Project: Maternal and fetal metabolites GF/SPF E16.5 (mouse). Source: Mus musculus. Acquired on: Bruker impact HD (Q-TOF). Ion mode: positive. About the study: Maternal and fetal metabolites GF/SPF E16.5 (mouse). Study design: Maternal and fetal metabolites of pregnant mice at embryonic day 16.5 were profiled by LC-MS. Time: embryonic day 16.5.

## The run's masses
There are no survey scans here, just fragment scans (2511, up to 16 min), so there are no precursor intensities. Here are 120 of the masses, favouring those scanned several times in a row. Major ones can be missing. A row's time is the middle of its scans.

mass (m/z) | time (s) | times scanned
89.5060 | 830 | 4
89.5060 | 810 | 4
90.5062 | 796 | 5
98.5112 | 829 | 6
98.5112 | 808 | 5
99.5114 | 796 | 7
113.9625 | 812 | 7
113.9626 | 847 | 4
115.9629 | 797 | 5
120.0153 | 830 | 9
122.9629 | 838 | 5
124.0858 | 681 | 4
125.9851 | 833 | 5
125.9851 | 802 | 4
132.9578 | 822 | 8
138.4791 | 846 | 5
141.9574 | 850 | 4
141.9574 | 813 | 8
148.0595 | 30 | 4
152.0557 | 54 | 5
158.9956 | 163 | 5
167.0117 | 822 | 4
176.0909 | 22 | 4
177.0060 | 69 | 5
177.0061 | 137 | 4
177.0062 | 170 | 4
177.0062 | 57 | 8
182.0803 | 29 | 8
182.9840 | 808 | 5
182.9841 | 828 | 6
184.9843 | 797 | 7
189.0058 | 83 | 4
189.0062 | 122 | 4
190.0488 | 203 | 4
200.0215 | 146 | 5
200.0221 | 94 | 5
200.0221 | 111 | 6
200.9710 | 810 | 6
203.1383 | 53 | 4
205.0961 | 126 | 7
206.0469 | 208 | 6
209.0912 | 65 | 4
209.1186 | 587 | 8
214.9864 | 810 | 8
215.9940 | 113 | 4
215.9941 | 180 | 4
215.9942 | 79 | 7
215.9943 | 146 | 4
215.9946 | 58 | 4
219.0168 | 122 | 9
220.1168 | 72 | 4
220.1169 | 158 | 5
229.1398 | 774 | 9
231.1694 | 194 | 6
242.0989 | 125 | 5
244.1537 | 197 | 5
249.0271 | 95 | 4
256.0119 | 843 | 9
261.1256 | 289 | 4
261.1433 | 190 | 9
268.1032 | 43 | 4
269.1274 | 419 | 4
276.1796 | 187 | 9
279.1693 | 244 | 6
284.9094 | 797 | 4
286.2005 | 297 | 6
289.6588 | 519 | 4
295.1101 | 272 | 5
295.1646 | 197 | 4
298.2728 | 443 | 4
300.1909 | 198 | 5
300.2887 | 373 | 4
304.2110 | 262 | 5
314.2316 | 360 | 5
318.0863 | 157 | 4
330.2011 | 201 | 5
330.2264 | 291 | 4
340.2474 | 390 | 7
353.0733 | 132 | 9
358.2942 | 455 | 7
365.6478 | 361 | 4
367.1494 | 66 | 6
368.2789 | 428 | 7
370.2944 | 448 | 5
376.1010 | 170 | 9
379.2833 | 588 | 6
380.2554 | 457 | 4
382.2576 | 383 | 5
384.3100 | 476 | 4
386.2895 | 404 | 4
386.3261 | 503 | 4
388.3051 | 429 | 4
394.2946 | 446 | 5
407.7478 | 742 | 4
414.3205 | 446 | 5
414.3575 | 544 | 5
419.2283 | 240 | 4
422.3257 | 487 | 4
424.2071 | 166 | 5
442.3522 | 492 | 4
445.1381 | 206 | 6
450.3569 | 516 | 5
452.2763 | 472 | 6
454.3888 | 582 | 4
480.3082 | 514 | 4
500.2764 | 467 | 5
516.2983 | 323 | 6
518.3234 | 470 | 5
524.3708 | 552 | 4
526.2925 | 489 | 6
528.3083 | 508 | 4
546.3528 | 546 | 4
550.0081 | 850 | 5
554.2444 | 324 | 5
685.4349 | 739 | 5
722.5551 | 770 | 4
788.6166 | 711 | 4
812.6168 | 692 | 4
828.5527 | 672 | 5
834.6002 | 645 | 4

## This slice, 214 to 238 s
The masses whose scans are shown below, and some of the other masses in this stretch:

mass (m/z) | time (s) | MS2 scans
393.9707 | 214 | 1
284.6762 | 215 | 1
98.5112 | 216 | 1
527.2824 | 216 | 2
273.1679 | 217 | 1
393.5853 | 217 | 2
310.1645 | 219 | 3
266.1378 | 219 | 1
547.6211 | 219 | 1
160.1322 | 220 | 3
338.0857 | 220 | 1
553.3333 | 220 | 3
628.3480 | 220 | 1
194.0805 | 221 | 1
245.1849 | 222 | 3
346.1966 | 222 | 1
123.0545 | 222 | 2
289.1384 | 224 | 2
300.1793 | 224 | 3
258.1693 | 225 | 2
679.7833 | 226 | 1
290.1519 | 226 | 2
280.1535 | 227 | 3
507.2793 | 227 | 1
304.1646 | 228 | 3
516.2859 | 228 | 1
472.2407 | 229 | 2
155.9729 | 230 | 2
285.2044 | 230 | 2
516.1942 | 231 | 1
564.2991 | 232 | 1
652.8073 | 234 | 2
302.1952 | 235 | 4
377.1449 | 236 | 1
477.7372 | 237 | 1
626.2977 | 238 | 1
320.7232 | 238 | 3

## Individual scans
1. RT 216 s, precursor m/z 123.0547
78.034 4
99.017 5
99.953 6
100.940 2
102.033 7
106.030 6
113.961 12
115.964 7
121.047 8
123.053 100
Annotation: Ion formula probably C6H7N2O+.

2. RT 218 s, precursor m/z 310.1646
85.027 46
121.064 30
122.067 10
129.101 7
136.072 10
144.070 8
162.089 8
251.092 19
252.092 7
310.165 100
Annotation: Mass differences fit C3H9N to 251.092.

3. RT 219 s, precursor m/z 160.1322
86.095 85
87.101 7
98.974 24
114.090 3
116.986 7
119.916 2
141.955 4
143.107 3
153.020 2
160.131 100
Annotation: The ion is C8H18NO2+.

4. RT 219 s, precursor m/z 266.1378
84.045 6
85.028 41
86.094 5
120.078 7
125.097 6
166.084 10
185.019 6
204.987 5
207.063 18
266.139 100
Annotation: Assigned product ions: 207.063 C11H11O4+, 166.084 C9H12NO2+, 85.028 C4H5O2+, 84.045 C4H6NO+. Ion formula probably C14H20NO4+.

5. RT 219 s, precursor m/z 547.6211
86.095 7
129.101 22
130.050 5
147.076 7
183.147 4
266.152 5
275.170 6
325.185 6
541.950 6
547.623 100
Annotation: By mass alone: 86.095 C5H12N+. Commonly read as 86.095 (leucine or isoleucine immonium), though other structures fit.

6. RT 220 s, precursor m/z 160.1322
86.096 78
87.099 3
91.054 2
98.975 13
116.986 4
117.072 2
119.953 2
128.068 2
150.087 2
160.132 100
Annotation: The ion is C8H18NO2+.

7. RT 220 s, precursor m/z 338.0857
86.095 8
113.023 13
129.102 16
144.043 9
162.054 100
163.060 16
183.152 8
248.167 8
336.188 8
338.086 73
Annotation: Mass differences fit C6H8O6 to 162.054. By mass alone: 113.023 C5H5O3+, 86.095 C5H12N+.

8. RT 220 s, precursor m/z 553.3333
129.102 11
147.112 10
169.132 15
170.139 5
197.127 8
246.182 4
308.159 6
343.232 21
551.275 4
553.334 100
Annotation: By mass alone: 129.102 C6H13N2O+.

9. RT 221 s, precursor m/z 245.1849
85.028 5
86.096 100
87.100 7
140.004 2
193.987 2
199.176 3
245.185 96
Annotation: C12H25N2O3+; most likely C12H24N2O3 as [M+H]+. No structure assigned. Likely class: Carboxylic acids and derivatives. A better scan would help confirm this.
Structure candidates for C12H24N2O3 [M+H]+, most likely first: Isoleucylisoleucine, CCC(C)C(N)C(=O)NC(C(=O)O)C(C)CC: 0.05; Leucylleucine, CC(C)CC(N)C(=O)NC(CC(C)C)C(=O)O: 0.05; H-Leu-Ile-OH, CCC(C)C(NC(=O)C(N)CC(C)C)C(=O)O: 0.04; H-Ile-Leu-OH, CCC(C)C(N)C(=O)NC(CC(C)C)C(=O)O: 0.04; something else: 0.82

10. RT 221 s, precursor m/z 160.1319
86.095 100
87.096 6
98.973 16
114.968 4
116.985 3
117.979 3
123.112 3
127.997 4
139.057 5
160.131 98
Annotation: The ion is C8H18NO2+.

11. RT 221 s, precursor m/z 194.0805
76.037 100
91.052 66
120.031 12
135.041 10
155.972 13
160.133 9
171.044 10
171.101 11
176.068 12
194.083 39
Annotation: Assigned product ions: 91.052 C7H7+, 76.037 C2H6NO2+. Tentatively Phenylacetylglycine, O=C(O)CNC(=O)Cc1ccccc1 (C10H11NO3, [M+H]+).
Structure candidates for C10H11NO3 [M+H]+, most likely first: Phenylacetylglycine, O=C(O)CNC(=O)Cc1ccccc1: 0.58; something else: 0.42

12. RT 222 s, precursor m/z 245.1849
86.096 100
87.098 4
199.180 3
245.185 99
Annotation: C12H25N2O3+; most likely C12H24N2O3 as [M+H]+. No structure assigned. Likely class: Carboxylic acids and derivatives.
Structure candidates for C12H24N2O3 [M+H]+, most likely first: Isoleucylisoleucine, CCC(C)C(N)C(=O)NC(C(=O)O)C(C)CC: 0.06; Leucylleucine, CC(C)CC(N)C(=O)NC(CC(C)C)C(=O)O: 0.05; H-Leu-Ile-OH, CCC(C)C(NC(=O)C(N)CC(C)C)C(=O)O: 0.05; H-Ile-Leu-OH, CCC(C)C(N)C(=O)NC(CC(C)C)C(=O)O: 0.04; something else: 0.80

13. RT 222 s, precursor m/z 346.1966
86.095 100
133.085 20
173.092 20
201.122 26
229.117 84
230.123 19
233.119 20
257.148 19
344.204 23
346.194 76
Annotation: Ranked ion formulas (unconfirmed): C15H28N3O6+ 0.11. By mass alone: 86.095 C5H12N+. Commonly read as 86.095 (leucine or isoleucine immonium), though other structures fit.

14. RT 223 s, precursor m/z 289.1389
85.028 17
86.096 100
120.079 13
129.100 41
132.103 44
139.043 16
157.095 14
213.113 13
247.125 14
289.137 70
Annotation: Ion formula probably C12H21N2O6+. A better scan would help confirm this.

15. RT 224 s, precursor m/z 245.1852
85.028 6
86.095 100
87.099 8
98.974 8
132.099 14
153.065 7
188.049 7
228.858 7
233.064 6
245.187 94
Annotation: Assigned product ions: 86.095 C5H12N+, 85.028 C4H5O2+. C12H25N2O3+; most likely C12H24N2O3 as [M+H]+. No structure assigned. Likely class: Carboxylic acids and derivatives.
Structure candidates for C12H24N2O3 [M+H]+, most likely first: Leucylleucine, CC(C)CC(N)C(=O)NC(CC(C)C)C(=O)O: 0.11; H-Leu-Ile-OH, CCC(C)C(NC(=O)C(N)CC(C)C)C(=O)O: 0.08; H-Ile-Leu-OH, CCC(C)C(N)C(=O)NC(CC(C)C)C(=O)O: 0.03; something else: 0.78

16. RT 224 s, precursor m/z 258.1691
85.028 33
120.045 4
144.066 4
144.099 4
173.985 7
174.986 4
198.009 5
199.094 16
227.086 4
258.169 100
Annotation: Assigned ions: 199.094 C10H15O4+, 144.066 C6H10NO3+, 85.028 C4H5O2+. Ion formula probably C13H24NO4+.

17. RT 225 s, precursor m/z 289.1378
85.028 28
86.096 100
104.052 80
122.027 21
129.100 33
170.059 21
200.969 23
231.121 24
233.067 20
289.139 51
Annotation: Ion formula probably C12H21N2O6+. A better scan would help confirm this.

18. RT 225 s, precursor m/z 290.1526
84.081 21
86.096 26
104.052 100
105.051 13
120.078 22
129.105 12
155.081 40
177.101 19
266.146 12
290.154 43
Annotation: Ranked ion formulas (unconfirmed): C12H24N3O3S+ 0.22. By mass alone: 86.096 C5H12N+, 84.081 C5H10N+. Commonly read as 86.096 (leucine or isoleucine immonium), 84.081 (lysine or pipecolate immonium), though other structures fit.

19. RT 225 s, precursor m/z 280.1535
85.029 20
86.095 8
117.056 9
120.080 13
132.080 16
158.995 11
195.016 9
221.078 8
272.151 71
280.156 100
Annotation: Mass differences fit C3H9N to 221.078. By mass alone: 132.080 C9H10N+, 120.080 C8H10N+, 86.095 C5H12N+, 85.029 C4H5O2+. Commonly read as 120.080 (phenylalanine immonium), though other structures fit.

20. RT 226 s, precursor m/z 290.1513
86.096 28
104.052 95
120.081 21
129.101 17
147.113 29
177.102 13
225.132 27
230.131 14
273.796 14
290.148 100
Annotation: Ranked ion formulas (unconfirmed): C12H24N3O3S+ 0.08. Mass differences fit C2H4O2 to 230.131. By mass alone: 120.081 C8H10N+, 86.096 C5H12N+. Commonly read as 120.081 (phenylalanine immonium), 86.096 (leucine or isoleucine immonium), though other structures fit.

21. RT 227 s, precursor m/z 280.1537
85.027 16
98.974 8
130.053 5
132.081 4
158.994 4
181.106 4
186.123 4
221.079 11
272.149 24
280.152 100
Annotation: Ion formula probably C15H22NO4+.

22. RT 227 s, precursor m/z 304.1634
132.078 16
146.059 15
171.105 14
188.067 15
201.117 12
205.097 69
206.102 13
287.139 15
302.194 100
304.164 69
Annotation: Assigned product ions: 287.139 C16H19N2O3+, 205.097 C11H13N2O2+, 146.059 C9H8NO+. Ion formula probably C16H22N3O3+.

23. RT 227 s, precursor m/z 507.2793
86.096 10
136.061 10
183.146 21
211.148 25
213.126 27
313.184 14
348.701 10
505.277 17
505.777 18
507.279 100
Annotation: By mass alone: 86.096 C5H12N+. Commonly read as 86.096 (leucine or isoleucine immonium), though other structures fit.

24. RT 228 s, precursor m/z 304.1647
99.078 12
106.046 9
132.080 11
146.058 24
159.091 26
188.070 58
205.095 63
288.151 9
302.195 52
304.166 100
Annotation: Fragments: 205.095 C11H13N2O2+, 188.070 C11H10NO2+. Likely Val-trp, CC(C)C(N)C(=O)NC(Cc1c[nH]c2ccccc12)C(=O)O or a close isomer (C16H21N3O3, [M+H]+). Likely class: Carboxylic acids and derivatives.
Structure candidates for C16H21N3O3 [M+H]+, most likely first: Val-trp, CC(C)C(N)C(=O)NC(Cc1c[nH]c2ccccc12)C(=O)O: 0.32; 2-(2-aminopentanoylamino)-3-(1H-indol-3-yl)propanoic acid, CCCC(N)C(=O)NC(Cc1c[nH]c2ccccc12)C(=O)O: 0.24; something else: 0.44

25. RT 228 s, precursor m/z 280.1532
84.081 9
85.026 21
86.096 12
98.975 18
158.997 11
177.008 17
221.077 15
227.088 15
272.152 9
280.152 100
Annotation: By mass alone: 86.096 C5H12N+, 84.081 C5H10N+. Commonly read as 86.096 (leucine or isoleucine immonium), 84.081 (lysine or pipecolate immonium), though other structures fit.

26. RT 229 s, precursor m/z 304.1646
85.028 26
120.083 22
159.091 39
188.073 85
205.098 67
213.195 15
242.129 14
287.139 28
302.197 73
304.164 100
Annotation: Fragment formulas: 287.139 C16H19N2O3+, 159.091 C10H11N2+, 85.028 C4H5O2+. Ion formula probably C16H22N3O3+.

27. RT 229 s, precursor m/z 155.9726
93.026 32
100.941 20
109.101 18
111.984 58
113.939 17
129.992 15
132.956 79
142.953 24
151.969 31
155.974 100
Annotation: Reads as inorganic or metal-containing ion.

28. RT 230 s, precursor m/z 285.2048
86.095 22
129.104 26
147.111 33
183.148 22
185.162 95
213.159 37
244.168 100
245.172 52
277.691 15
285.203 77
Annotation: By mass alone: 86.095 C5H12N+. Commonly read as 86.095 (leucine or isoleucine immonium), though other structures fit.

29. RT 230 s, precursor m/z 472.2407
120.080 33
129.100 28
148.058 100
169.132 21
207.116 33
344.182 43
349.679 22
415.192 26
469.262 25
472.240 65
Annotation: By mass alone: 120.080 C8H10N+. Commonly read as 120.080 (phenylalanine immonium), though other structures fit.

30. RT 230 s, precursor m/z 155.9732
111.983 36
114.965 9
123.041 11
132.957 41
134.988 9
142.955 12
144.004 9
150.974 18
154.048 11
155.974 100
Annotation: Reads as inorganic or metal-containing ion. A better scan would help confirm this.

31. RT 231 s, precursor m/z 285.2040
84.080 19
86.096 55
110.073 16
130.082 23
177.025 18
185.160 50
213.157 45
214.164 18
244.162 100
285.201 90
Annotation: By mass alone: 86.096 C5H12N+, 84.080 C5H10N+. Commonly read as 86.096 (leucine or isoleucine immonium), 84.080 (lysine or pipecolate immonium), though other structures fit.

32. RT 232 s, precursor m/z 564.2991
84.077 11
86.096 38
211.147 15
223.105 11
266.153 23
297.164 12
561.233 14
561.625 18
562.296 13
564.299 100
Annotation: Ion formula probably C28H48NNaO7P+. This ion alone may not settle the call.

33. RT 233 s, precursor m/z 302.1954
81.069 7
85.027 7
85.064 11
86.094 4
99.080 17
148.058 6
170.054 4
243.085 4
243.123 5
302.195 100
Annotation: Peaks explained: 243.123 C12H19O5+, 148.058 C5H10NO4+, 99.080 C6H11O+, 85.064 C5H9O+, 85.027 C4H5O2+, 81.069 C6H9+. C15H28NO5+; most likely C15H27NO5 as [M+H]+. No structure assigned.

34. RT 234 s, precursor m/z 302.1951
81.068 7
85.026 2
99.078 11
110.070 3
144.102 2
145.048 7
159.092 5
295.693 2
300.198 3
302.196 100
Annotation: Ion formula probably C15H28NO5+. A better scan would help confirm this.

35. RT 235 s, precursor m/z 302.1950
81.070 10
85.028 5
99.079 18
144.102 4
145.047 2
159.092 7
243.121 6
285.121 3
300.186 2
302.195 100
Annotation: C15H28NO5+; most likely C15H27NO5 as [M+H]+. No structure assigned. A better scan would help confirm this.

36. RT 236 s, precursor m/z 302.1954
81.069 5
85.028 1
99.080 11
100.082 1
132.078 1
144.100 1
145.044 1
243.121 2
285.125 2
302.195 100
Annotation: Fragment formulas: 99.080 C6H11O+, 81.069 C6H9+. Ion formula probably C15H28NO5+.

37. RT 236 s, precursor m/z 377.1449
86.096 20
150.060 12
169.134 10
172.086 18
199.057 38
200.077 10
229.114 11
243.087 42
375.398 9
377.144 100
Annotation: Peaks explained: 172.086 C10H10N3+, 169.134 C9H17N2O+, 86.096 C5H12N+. Tentatively Riboflavin, Cc1cc2nc3c(=O)[nH]c(=O)nc-3n(CC(O)C(O)C(O)CO)c2cc1C (C17H20N4O6, [M+H]+). Likely class: Pteridines and derivatives.
Structure candidates for C17H20N4O6 [M+H]+, most likely first: Riboflavin, Cc1cc2nc3c(=O)[nH]c(=O)nc-3n(CC(O)C(O)C(O)CO)c2cc1C: 0.58; Cc1ccc2c(nc3c(=O)[nH]c(=O)nc-3n2CC(O)C(O)C(O)CO)c1C: 0.10; something else: 0.32

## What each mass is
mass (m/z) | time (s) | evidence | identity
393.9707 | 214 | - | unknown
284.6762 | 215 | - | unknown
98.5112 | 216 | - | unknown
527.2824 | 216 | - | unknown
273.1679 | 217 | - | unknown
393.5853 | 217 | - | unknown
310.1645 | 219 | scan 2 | unknown
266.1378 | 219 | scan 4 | tentatively C14H20NO4+
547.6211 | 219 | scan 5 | unknown
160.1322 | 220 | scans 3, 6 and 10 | C8H18NO2+
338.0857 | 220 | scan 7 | unknown
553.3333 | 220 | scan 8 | unknown
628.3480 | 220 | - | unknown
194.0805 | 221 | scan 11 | tentatively Phenylacetylglycine, C10H11NO3 [M+H]+
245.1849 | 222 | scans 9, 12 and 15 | probably C12H24N2O3 [M+H]+
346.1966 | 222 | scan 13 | unknown
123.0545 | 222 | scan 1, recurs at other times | tentatively C6H7N2O+ (perhaps background, or a peak's tail)
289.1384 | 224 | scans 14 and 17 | tentatively C12H21N2O6+
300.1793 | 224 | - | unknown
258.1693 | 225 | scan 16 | tentatively C13H24NO4+
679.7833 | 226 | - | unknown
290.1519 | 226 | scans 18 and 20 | unknown
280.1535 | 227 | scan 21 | tentatively C15H22NO4+
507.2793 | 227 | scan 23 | unknown
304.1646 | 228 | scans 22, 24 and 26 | likely Val-trp or an isomer, C16H21N3O3 [M+H]+
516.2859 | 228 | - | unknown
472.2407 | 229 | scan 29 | unknown
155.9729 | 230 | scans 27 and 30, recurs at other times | probably an inorganic or metal-containing ion (perhaps background, or a peak's tail)
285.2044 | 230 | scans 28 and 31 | unknown
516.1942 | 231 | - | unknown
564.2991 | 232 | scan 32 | tentatively C28H48NNaO7P+
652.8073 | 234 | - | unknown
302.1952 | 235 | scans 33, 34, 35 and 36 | probably C15H27NO5 [M+H]+
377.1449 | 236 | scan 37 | tentatively Riboflavin, C17H20N4O6 [M+H]+
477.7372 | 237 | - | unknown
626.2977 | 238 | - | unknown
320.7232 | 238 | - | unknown